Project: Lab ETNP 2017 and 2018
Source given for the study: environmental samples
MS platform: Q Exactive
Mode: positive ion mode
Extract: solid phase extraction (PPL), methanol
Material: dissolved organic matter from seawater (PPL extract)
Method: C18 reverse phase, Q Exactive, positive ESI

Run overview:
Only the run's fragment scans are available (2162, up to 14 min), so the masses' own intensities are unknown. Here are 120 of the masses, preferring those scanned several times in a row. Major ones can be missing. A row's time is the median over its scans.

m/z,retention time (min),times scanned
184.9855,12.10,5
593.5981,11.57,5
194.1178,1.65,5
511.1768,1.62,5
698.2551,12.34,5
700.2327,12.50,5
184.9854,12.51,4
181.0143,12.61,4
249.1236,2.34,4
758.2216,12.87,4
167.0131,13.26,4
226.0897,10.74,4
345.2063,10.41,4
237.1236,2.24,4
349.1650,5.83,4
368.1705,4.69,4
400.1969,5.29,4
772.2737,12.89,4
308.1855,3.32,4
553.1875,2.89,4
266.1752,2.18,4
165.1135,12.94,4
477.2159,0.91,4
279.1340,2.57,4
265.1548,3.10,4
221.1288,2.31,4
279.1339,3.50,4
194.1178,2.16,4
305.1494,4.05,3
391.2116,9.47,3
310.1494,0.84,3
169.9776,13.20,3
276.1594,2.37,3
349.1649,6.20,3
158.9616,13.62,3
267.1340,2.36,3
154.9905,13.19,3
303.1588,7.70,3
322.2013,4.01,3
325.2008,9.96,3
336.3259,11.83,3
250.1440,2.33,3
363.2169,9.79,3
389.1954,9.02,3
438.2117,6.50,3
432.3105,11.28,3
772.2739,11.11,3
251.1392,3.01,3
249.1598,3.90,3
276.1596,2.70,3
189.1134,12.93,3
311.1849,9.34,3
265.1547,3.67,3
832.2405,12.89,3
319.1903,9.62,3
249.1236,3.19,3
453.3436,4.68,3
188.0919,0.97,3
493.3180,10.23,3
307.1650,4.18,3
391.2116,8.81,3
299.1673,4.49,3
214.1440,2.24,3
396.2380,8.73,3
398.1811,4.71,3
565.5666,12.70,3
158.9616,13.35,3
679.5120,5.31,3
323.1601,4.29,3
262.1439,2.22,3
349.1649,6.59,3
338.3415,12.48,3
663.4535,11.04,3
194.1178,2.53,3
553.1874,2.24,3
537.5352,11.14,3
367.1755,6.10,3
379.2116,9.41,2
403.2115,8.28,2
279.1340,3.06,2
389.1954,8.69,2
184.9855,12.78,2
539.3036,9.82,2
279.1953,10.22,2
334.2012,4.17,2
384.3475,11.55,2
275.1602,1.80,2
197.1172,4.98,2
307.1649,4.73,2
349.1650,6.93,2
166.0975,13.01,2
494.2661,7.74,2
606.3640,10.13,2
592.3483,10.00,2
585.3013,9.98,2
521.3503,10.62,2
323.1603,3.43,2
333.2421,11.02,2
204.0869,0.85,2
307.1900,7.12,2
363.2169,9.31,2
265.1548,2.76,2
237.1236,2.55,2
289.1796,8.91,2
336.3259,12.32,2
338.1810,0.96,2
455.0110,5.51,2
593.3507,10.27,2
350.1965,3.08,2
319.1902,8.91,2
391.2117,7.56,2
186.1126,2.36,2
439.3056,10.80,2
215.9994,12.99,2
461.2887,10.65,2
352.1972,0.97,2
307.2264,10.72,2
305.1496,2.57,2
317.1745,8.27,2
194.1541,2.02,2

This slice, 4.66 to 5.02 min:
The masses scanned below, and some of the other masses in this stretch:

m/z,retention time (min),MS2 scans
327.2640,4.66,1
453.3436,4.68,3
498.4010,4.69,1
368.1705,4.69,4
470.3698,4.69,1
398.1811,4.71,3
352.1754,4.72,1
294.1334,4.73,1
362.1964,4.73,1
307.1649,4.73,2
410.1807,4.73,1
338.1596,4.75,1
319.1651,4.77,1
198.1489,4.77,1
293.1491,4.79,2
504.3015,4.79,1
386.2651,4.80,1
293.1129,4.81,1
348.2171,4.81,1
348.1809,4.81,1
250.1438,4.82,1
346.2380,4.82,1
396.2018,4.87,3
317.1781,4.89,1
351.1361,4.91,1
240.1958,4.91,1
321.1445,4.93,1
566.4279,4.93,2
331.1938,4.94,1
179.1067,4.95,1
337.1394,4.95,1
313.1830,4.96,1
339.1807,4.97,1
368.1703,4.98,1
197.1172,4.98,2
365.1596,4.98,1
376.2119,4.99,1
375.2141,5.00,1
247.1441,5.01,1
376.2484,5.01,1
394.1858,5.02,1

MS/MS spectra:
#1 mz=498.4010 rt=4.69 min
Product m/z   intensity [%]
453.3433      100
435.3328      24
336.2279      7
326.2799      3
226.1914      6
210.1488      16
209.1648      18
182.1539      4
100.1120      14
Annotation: Tentative composition C25H56NO8+. This spectrum alone may not be enough to confirm it.
Peak assignments: m/z 453.3433 C23H49O8+ (C2H7N lost); m/z 435.3328 C23H47O7+; m/z 210.1488 C12H20NO2+
Candidates for C25H52O8 [M+NH4]+, with the chance of each: CCCCCCCCCCCOCCOCCOCCOCCOCCOCCOCCO: 0.29; none of these: 0.71

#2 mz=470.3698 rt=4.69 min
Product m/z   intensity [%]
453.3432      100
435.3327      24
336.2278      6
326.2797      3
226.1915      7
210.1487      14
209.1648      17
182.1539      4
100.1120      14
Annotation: [M+NH4]+ of C24H44N4O4; best candidate, uncertain: O=C1CCCCC(=O)NCCCCCCNC(=O)CCCCC(=O)NCCCCCCN1.
Peak assignments: m/z 453.3432 C24H45N4O4+ (NH3 lost); m/z 435.3327 C24H43N4O3+ (H2O + NH3 lost); m/z 226.1915 C12H24N3O+; m/z 210.1487 C12H20NO2+; m/z 209.1648 C12H21N2O+; m/z 100.1120 C6H14N+
Candidates for C24H44N4O4 [M+NH4]+, with the chance of each: O=C1CCCCC(=O)NCCCCCCNC(=O)CCCCC(=O)NCCCCCCN1: 0.68; none of these: 0.32

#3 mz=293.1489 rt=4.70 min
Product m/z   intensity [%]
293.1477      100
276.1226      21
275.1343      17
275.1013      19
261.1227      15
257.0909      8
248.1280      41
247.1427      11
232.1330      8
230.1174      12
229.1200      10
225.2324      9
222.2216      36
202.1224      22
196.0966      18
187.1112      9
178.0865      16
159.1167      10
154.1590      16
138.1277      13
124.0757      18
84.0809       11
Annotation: Precursor loses NH3 to 276.1226, CH4O to 261.1227, CH3NO to 248.1280, CH2O2 to 247.1427. Small ions: 159.1167 C12H15+, 154.1590 C10H20N+, 138.1277 C9H16N+, 124.0757 C7H10NO+, 84.0809 C5H10N+. No formula scored well. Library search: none.

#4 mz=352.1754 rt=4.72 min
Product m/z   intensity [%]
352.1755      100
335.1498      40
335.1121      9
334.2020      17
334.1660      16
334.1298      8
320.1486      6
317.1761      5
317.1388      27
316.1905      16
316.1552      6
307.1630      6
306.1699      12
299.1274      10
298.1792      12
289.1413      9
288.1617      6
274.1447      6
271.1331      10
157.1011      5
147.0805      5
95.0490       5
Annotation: Composition C18H26NO6+; not identified further.
Peak assignments: m/z 352.1755 precursor; m/z 335.1498 C18H23O6+ (NH3 lost); m/z 334.1660 C18H24NO5+ (H2O lost); m/z 320.1486 C17H22NO5+ (CH4O lost); m/z 317.1388 C18H21O5+ (H2O + NH3 lost); m/z 316.1552 C18H22NO4+ (2 H2O lost); m/z 306.1699 C17H24NO4+ (CH2O2 lost); m/z 299.1274 C18H19O4+ (2 H2O + NH3 lost); m/z 274.1447 C16H20NO3+ (C2H6O3 lost); m/z 271.1331 C17H19O3+; m/z 157.1011 C12H13+; m/z 147.0805 C10H11O+; m/z 95.0490 C6H7O+

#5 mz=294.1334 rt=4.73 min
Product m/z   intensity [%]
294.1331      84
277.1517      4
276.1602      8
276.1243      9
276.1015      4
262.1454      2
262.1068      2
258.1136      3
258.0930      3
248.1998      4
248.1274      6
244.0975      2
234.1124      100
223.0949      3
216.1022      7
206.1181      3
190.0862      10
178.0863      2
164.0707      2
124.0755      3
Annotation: C15H20NO5+; most likely C15H19NO5 as [M+H]+. No structure assigned.
Peak assignments: m/z 294.1331 precursor; m/z 276.1243 C15H18NO4+ (H2O lost); m/z 248.1274 C14H18NO3+ (CH2O2 lost); m/z 234.1124 C13H16NO3+ (C2H4O2 lost); m/z 216.1022 C13H14NO2+ (C2H6O3 lost); m/z 190.0862 C11H12NO2+

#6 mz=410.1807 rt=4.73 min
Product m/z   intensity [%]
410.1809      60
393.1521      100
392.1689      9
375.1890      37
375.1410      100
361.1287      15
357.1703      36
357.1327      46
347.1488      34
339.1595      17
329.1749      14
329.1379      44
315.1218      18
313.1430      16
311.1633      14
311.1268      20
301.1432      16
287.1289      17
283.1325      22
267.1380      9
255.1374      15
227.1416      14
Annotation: C20H28NO8+; most likely C20H24O8 as [M+NH4]+. No structure assigned.

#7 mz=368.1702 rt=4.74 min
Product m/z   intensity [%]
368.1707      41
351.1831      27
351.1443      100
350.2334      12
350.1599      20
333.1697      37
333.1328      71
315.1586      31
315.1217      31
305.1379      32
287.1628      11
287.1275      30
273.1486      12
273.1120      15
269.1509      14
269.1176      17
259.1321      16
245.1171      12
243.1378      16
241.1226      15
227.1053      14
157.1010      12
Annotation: C18H26NO7+; most likely C18H22O7 as [M+NH4]+. No structure assigned.
Peak assignments: m/z 368.1707 precursor; m/z 351.1443 C18H23O7+ (NH3 lost); m/z 350.1599 C18H24NO6+ (H2O lost); m/z 333.1328 C18H21O6+ (H2O + NH3 lost); m/z 315.1217 C18H19O5+ (2 H2O + NH3 lost); m/z 305.1379 C17H21O5+ (CH5NO2 lost); m/z 287.1275 C17H19O4+; m/z 273.1486 C17H21O3+ (CH5NO4 lost); m/z 273.1120 C16H17O4+; m/z 269.1176 C17H17O3+; m/z 259.1321 C16H19O3+; m/z 245.1171 C15H17O3+; m/z 243.1378 C16H19O2+; m/z 241.1226 C16H17O2+; m/z 157.1010 C12H13+

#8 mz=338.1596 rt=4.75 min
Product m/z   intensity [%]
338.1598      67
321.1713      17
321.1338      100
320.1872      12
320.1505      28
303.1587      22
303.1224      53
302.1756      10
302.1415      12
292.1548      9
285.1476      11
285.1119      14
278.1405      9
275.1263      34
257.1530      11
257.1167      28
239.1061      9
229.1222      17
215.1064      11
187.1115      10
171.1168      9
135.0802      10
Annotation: Composition C17H24NO6+; not identified further.
Peak assignments: m/z 338.1598 precursor; m/z 321.1338 C17H21O6+ (NH3 lost); m/z 320.1505 C17H22NO5+ (H2O lost); m/z 303.1224 C17H19O5+ (H2O + NH3 lost); m/z 292.1548 C16H22NO4+ (CH2O2 lost); m/z 285.1119 C17H17O4+ (2 H2O + NH3 lost); m/z 257.1167 C16H17O3+; m/z 239.1061 C16H15O2+; m/z 229.1222 C15H17O2+; m/z 215.1064 C14H15O2+; m/z 187.1115 C13H15O+; m/z 171.1168 C13H15+

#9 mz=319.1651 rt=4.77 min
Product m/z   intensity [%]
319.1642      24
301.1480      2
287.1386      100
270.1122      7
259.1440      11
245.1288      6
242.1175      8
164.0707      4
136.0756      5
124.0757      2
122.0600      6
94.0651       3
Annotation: Composition C17H23N2O4+; not identified further.
Peak assignments: m/z 319.1642 precursor; m/z 287.1386 C16H19N2O3+ (CH4O lost); m/z 270.1122 C16H16NO3+; m/z 259.1440 C15H19N2O2+ (C2H4O2 lost); m/z 245.1288 C14H17N2O2+ (C3H6O2 lost); m/z 242.1175 C15H16NO2+ (C2H7NO2 lost); m/z 164.0707 C9H10NO2+; m/z 136.0756 C8H10NO+; m/z 122.0600 C7H8NO+

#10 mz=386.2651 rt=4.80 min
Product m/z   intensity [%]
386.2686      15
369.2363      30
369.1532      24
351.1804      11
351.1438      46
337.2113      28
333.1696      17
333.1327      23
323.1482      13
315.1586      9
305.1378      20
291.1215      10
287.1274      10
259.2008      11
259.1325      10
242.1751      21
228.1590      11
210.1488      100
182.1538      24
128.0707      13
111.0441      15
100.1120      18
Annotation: C19H36N3O5+; most likely C19H35N3O5 as [M+H]+. No structure assigned.
Peak assignments: m/z 386.2686 precursor; m/z 337.2113 C18H29N2O4+; m/z 259.2008 C13H27N2O3+; m/z 242.1751 C13H24NO3+; m/z 228.1590 C12H22NO3+; m/z 210.1488 C12H20NO2+; m/z 182.1538 C11H20NO+; m/z 128.0707 C6H10NO2+; m/z 111.0441 C6H7O2+; m/z 100.1120 C6H14N+

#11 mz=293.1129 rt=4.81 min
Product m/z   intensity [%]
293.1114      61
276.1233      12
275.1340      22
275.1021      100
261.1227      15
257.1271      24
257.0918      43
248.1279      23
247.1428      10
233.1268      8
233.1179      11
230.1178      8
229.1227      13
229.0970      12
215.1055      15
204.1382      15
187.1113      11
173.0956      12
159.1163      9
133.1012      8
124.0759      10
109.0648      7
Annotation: Precursor loses H2O to 275.1021, 2 H2O to 257.0918, CH2O2 + H2O to 229.0970. Ranked ion formulas (unconfirmed): C14H17N2O5+ 0.92. The first would be C14H16N2O5 as [M+H]+. Under C14H17N2O5+: assigned product ions: 275.1021 C14H15N2O4+, 257.0918 C14H13N2O3+, 229.0970 C13H13N2O2+, 187.1113 C13H15O+, 173.0956 C12H13O+, 159.1163 C12H15+, 124.0759 C7H10NO+, 109.0648 C7H9O+. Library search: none.

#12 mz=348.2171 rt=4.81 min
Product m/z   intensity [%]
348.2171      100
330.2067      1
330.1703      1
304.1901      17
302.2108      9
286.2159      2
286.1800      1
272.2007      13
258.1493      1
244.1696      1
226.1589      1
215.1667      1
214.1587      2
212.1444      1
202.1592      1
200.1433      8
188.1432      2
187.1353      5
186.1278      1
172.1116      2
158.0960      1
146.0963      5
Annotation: C20H30NO4+; most likely C20H29NO4 as [M+H]+. No structure assigned.
Peak assignments: m/z 348.2171 precursor; m/z 304.1901 C18H26NO3+ (C2H4O lost); m/z 302.2108 C19H28NO2+ (CH2O2 lost); m/z 286.2159 C19H28NO+ (CH2O3 lost); m/z 286.1800 C18H24NO2+ (C2H6O2 lost); m/z 272.2007 C18H26NO+ (C2H4O3 lost); m/z 258.1493 C16H20NO2+ (C4H10O2 lost); m/z 244.1696 C16H22NO+; m/z 226.1589 C16H20N+; m/z 214.1587 C15H20N+; m/z 200.1433 C14H18N+; m/z 188.1432 C13H18N+; m/z 187.1353 C13H17N+•; m/z 186.1278 C13H16N+; m/z 172.1116 C12H14N+; m/z 158.0960 C11H12N+; m/z 146.0963 C10H12N+

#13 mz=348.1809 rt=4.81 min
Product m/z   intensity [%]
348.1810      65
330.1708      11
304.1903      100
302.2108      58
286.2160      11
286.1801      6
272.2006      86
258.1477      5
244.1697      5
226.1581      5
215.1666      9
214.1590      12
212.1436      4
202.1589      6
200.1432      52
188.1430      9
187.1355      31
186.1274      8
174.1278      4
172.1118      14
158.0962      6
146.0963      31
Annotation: Tentative composition C19H26NO5+.
Peak assignments: m/z 348.1810 precursor; m/z 330.1708 C19H24NO4+ (H2O lost); m/z 304.1903 C18H26NO3+ (CO2 lost); m/z 286.1801 C18H24NO2+ (CH2O3 lost); m/z 258.1477 C16H20NO2+ (C3H6O3 lost); m/z 244.1697 C16H22NO+; m/z 226.1581 C16H20N+; m/z 214.1590 C15H20N+; m/z 212.1436 C15H18N+; m/z 202.1589 C14H20N+; m/z 200.1432 C14H18N+; m/z 188.1430 C13H18N+; m/z 187.1355 C13H17N+•; m/z 186.1274 C13H16N+; m/z 174.1278 C12H16N+; m/z 172.1118 C12H14N+; m/z 158.0962 C11H12N+; m/z 146.0963 C10H12N+

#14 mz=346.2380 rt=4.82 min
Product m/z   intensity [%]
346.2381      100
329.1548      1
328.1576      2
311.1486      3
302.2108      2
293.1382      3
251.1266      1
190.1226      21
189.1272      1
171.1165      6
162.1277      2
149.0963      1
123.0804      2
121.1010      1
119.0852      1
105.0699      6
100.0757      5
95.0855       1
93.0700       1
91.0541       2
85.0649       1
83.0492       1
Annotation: Composition C21H32NO3+; not identified further.
Peak assignments: m/z 346.2381 precursor; m/z 302.2108 C19H28NO2+ (C2H4O lost); m/z 190.1226 C12H16NO+; m/z 189.1272 C13H17O+; m/z 171.1165 C13H15+; m/z 162.1277 C11H16N+; m/z 149.0963 C10H13O+; m/z 123.0804 C8H11O+; m/z 119.0852 C9H11+; m/z 105.0699 C8H9+; m/z 100.0757 C5H10NO+; m/z 95.0855 C7H11+; m/z 93.0700 C7H9+; m/z 91.0541 C7H7+; m/z 85.0649 C5H9O+; m/z 83.0492 C5H7O+

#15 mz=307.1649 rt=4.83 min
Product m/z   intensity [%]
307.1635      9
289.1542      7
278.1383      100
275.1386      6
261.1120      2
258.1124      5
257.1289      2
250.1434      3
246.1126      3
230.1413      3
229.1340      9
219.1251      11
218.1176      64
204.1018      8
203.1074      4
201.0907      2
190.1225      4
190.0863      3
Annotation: C16H23N2O4+; most likely C16H22N2O4 as [M+H]+. No structure assigned.
Peak assignments: m/z 307.1635 precursor; m/z 289.1542 C16H21N2O3+ (H2O lost); m/z 278.1383 C15H20NO4+ (CH3N lost); m/z 275.1386 C15H19N2O3+ (CH4O lost); m/z 258.1124 C15H16NO3+; m/z 229.1340 C14H17N2O+ (C2H6O3 lost); m/z 219.1251 C13H17NO2+•; m/z 218.1176 C13H16NO2+ (C3H7NO2 lost); m/z 204.1018 C12H14NO2+; m/z 190.1225 C12H16NO+

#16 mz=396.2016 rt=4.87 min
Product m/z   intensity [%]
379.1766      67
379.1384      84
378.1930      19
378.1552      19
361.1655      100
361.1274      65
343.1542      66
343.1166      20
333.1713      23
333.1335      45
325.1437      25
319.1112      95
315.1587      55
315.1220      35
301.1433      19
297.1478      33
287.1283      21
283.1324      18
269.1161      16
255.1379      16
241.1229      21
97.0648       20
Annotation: Precursor loses H2O + NH3 to 361.1655. Small ions: 97.0648 C6H9O+. No formula scored well. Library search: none.

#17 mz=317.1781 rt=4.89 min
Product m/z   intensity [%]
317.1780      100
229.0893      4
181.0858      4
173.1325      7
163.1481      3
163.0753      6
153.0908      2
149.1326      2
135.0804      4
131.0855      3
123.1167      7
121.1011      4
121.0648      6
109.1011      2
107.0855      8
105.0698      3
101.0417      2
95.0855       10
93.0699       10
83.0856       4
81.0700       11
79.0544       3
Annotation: Small ions: 173.1325 C13H17+, 163.1481 C12H19+, 149.1326 C11H17+, 131.0855 C10H11+, 123.1167 C9H15+, 109.1011 C8H13+, 107.0855 C8H11+, 105.0698 C8H9+, 95.0855 C7H11+, 93.0699 C7H9+, 83.0856 C6H11+, 81.0700 C6H9+, 79.0544 C6H7+. Ranked ion formulas (unconfirmed): C16H29O4S+ 0.45. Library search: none.

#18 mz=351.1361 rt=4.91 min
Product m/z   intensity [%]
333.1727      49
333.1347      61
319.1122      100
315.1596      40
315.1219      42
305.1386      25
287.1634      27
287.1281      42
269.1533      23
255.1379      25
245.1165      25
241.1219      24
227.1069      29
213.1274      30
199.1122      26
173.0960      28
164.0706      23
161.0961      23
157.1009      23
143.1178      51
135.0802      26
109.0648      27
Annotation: Precursor loses HCl to 315.1596. Small ions: 157.1009 C12H13+, 143.1178 C7H15N2O+, 109.0648 C7H9O+. No formula scored well. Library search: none.

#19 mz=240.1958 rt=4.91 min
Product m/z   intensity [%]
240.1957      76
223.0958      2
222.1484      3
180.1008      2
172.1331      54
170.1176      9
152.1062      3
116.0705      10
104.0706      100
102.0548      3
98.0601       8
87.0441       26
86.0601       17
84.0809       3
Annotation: Composition C14H26NO2+; not identified further.
Peak assignments: m/z 240.1957 precursor; m/z 172.1331 C9H18NO2+ (C5H8 lost); m/z 170.1176 C9H16NO2+ (C5H10 lost); m/z 116.0705 C5H10NO2+; m/z 104.0706 C4H10NO2+; m/z 98.0601 C5H8NO+; m/z 87.0441 C4H7O2+; m/z 86.0601 C4H8NO+

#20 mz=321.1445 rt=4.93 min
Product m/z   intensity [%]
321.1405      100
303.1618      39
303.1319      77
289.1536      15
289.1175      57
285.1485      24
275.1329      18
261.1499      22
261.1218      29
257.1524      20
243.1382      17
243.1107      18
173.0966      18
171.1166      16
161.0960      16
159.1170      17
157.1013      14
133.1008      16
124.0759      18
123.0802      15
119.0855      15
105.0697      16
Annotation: Precursor loses CH4O to 289.1175. Small ions: 171.1166 C13H15+, 159.1170 C12H15+, 157.1013 C12H13+, 124.0759 C7H10NO+, 119.0855 C9H11+, 105.0697 C8H9+. No formula scored well. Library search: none.

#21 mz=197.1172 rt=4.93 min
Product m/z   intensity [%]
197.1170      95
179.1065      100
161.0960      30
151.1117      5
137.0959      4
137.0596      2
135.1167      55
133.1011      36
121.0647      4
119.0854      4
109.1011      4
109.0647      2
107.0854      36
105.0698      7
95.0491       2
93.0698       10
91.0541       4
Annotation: Neutral formula C11H16O3 ([M+H]+); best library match Loliolide, SMILES C1=C2C(C)(C)CC(O)CC2(C)OC1=O.
Peak assignments: m/z 197.1170 precursor; m/z 179.1065 C11H15O2+ (H2O lost); m/z 161.0960 C11H13O+ (2 H2O lost); m/z 151.1117 C10H15O+ (CH2O2 lost); m/z 137.0959 C9H13O+ (C2H4O2 lost); m/z 137.0596 C8H9O2+ (C3H8O lost); m/z 135.1167 C10H15+ (CH2O3 lost); m/z 121.0647 C8H9O+ (C3H8O2 lost); m/z 119.0854 C9H11+ (C2H6O3 lost); m/z 109.1011 C8H13+ (C3H4O3 lost); m/z 109.0647 C7H9O+ (C4H8O2 lost); m/z 107.0854 C8H11+ (C3H6O3 lost); m/z 105.0698 C8H9+ (C3H8O3 lost); m/z 95.0491 C6H7O+; m/z 93.0698 C7H9+; m/z 91.0541 C7H7+

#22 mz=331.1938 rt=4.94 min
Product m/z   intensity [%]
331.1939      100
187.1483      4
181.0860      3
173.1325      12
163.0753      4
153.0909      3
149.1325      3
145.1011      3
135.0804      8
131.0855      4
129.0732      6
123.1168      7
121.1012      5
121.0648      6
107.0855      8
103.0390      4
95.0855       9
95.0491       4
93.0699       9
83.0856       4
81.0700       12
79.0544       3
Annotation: Ranked ion formulas (unconfirmed): C17H31O4S+ 0.66. The first would be C17H30O4S as [M+H]+. Under C17H31O4S+: fragments: 187.1483 C14H19+, 181.0860 C10H13O3+, 173.1325 C13H17+, 163.0753 C10H11O2+, 153.0909 C9H13O2+, 149.1325 C11H17+, 131.0855 C10H11+, 129.0732 C7H13S+, 123.1168 C9H15+, 121.0648 C8H9O+, 107.0855 C8H11+, 103.0390 C4H7O3+, 95.0855 C7H11+, 95.0491 C6H7O+, 93.0699 C7H9+, 83.0856 C6H11+, 81.0700 C6H9+, 79.0544 C6H7+. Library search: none.

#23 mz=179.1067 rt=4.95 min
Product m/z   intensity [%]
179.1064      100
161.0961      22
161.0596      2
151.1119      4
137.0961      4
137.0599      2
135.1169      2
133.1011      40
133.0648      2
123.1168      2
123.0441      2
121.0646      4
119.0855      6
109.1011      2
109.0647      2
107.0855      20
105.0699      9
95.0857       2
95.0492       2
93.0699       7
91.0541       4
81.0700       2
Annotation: Comes out with scan 21, and together they fit one molecule, C11H16O3, as [M+H]+ there and [M+H-H2O]+ here. The ion is then C11H15O2+.
Peak assignments: m/z 179.1064 precursor; m/z 161.0961 C11H13O+ (H2O lost); m/z 151.1119 C10H15O+ (CO lost); m/z 137.0961 C9H13O+ (C2H2O lost); m/z 137.0599 C8H9O2+ (C3H6 lost); m/z 135.1169 C10H15+ (CO2 lost); m/z 133.0648 C9H9O+ (C2H6O lost); m/z 121.0646 C8H9O+ (C3H6O lost); m/z 119.0855 C9H11+ (C2H4O2 lost); m/z 109.1011 C8H13+ (C3H2O2 lost); m/z 107.0855 C8H11+ (C3H4O2 lost); m/z 105.0699 C8H9+ (C3H6O2 lost); m/z 95.0492 C6H7O+ (C5H8O lost); m/z 93.0699 C7H9+ (C4H6O2 lost); m/z 91.0541 C7H7+ (C4H8O2 lost); m/z 81.0700 C6H9+ (C5H6O2 lost)

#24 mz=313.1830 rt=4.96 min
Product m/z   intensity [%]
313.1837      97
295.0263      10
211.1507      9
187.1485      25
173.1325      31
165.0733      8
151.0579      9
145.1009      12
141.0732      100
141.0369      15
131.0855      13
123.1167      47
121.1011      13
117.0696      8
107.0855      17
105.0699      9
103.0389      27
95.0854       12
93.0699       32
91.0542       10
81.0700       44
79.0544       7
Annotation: Level 4: C17H29O3S+.
Peak assignments: m/z 313.1837 precursor; m/z 211.1507 C13H23S+; m/z 187.1485 C14H19+; m/z 173.1325 C13H17+; m/z 165.0733 C10H13S+; m/z 151.0579 C9H11S+; m/z 141.0732 C8H13S+; m/z 141.0369 C7H9OS+; m/z 131.0855 C10H11+; m/z 123.1167 C9H15+; m/z 117.0696 C9H9+; m/z 107.0855 C8H11+; m/z 105.0699 C8H9+; m/z 103.0389 C4H7O3+; m/z 95.0854 C7H11+; m/z 93.0699 C7H9+; m/z 91.0542 C7H7+; m/z 81.0700 C6H9+; m/z 79.0544 C6H7+

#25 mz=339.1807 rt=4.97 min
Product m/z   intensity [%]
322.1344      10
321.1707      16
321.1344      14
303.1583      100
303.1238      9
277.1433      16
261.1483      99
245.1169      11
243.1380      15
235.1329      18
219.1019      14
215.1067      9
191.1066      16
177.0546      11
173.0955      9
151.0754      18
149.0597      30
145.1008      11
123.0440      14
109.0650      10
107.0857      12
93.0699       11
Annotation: C18H27O6+; most likely C18H26O6 as [M+H]+. No structure assigned.
Peak assignments: m/z 321.1707 C18H25O5+ (H2O lost); m/z 303.1583 C18H23O4+ (2 H2O lost); m/z 277.1433 C16H21O4+ (C2H6O2 lost); m/z 261.1483 C16H21O3+ (C2H6O3 lost); m/z 245.1169 C15H17O3+; m/z 243.1380 C16H19O2+; m/z 235.1329 C14H19O3+; m/z 219.1019 C13H15O3+; m/z 191.1066 C12H15O2+; m/z 177.0546 C10H9O3+; m/z 173.0955 C12H13O+; m/z 151.0754 C9H11O2+; m/z 149.0597 C9H9O2+; m/z 123.0440 C7H7O2+; m/z 109.0650 C7H9O+; m/z 107.0857 C8H11+; m/z 93.0699 C7H9+

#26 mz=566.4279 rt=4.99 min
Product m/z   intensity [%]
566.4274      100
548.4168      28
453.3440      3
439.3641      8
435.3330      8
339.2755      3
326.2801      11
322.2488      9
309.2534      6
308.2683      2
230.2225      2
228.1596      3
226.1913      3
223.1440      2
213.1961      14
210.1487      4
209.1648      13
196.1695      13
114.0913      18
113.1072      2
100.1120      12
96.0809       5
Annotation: C30H56N5O5+; most likely C30H55N5O5 as [M+H]+. No structure assigned.
Peak assignments: m/z 566.4274 precursor; m/z 548.4168 C30H54N5O4+ (H2O lost); m/z 453.3440 C24H45N4O4+; m/z 439.3641 C24H47N4O3+; m/z 435.3330 C24H43N4O3+; m/z 339.2755 C18H35N4O2+; m/z 326.2801 C18H36N3O2+; m/z 322.2488 C18H32N3O2+; m/z 309.2534 C18H33N2O2+; m/z 308.2683 C18H34N3O+; m/z 230.2225 C12H28N3O+; m/z 228.1596 C12H22NO3+; m/z 226.1913 C12H24N3O+; m/z 223.1440 C12H19N2O2+; m/z 213.1961 C12H25N2O+; m/z 210.1487 C12H20NO2+; m/z 209.1648 C12H21N2O+; m/z 196.1695 C12H22NO+; m/z 114.0913 C6H12NO+; m/z 113.1072 C6H13N2+; m/z 100.1120 C6H14N+; m/z 96.0809 C6H10N+

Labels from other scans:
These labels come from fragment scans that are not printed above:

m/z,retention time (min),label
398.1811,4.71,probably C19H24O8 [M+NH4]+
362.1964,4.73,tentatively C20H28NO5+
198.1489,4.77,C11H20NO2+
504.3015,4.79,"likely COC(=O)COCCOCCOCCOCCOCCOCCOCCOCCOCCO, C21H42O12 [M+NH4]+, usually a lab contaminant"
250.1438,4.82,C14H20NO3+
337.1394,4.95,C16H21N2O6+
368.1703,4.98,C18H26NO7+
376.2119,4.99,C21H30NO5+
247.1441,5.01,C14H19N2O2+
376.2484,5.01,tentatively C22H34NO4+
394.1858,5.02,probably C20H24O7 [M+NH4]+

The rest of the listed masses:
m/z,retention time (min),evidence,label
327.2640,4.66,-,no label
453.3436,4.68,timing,"probably [M+H]+ of the molecule that gives 470.3698 (tentatively O=C1CCCCC(=O)NCCCCCCNC(=O)CCCCC(=O)NCCCCCCN1), usually a lab contaminant"
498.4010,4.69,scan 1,tentatively C25H56NO8+
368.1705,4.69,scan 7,probably C18H22O7 [M+NH4]+
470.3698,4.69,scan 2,"tentatively O=C1CCCCC(=O)NCCCCCCNC(=O)CCCCC(=O)NCCCCCCN1, C24H44N4O4 [M+NH4]+, usually a lab contaminant"
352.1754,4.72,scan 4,C18H26NO6+
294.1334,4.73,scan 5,probably C15H19NO5 [M+H]+
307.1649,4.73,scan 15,probably C16H22N2O4 [M+H]+
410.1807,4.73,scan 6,probably C20H24O8 [M+NH4]+
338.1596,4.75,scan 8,C17H24NO6+
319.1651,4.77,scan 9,C17H23N2O4+
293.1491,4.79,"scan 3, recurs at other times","no label (perhaps background, or a peak's tail)"
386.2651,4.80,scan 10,probably C19H35N3O5 [M+H]+
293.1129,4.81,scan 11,no label
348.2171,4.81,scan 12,probably C20H29NO4 [M+H]+
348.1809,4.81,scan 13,tentatively C19H26NO5+
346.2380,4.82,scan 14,C21H32NO3+
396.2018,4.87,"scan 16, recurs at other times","no label (perhaps background, or a peak's tail)"
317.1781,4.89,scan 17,no label
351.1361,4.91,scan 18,no label
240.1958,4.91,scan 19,C14H26NO2+
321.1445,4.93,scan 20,no label
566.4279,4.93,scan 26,probably C30H55N5O5 [M+H]+
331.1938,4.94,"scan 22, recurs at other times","no label (perhaps background, or a peak's tail)"
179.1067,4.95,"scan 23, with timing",probably [M+H-H2O]+ of the molecule that gives 197.1172 (putatively Loliolide)
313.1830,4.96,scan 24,C17H29O3S+
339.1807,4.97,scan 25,probably C18H26O6 [M+H]+
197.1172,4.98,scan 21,"putatively Loliolide, C11H16O3 [M+H]+"
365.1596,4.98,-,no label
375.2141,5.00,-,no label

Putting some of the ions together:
- At 4.69 min, 2 masses probably come from one molecule, tentatively O=C1CCCCC(=O)NCCCCCCNC(=O)CCCCC(=O)NCCCCCCN1 (C24H44N4O4), usually a lab contaminant: 470.3698 [M+NH4]+ and 453.3436 [M+H]+.
- At 4.98 min, 2 masses probably come from one molecule, putatively Loliolide (C11H16O3): 197.1172 [M+H]+ and 179.1067 [M+H-H2O]+.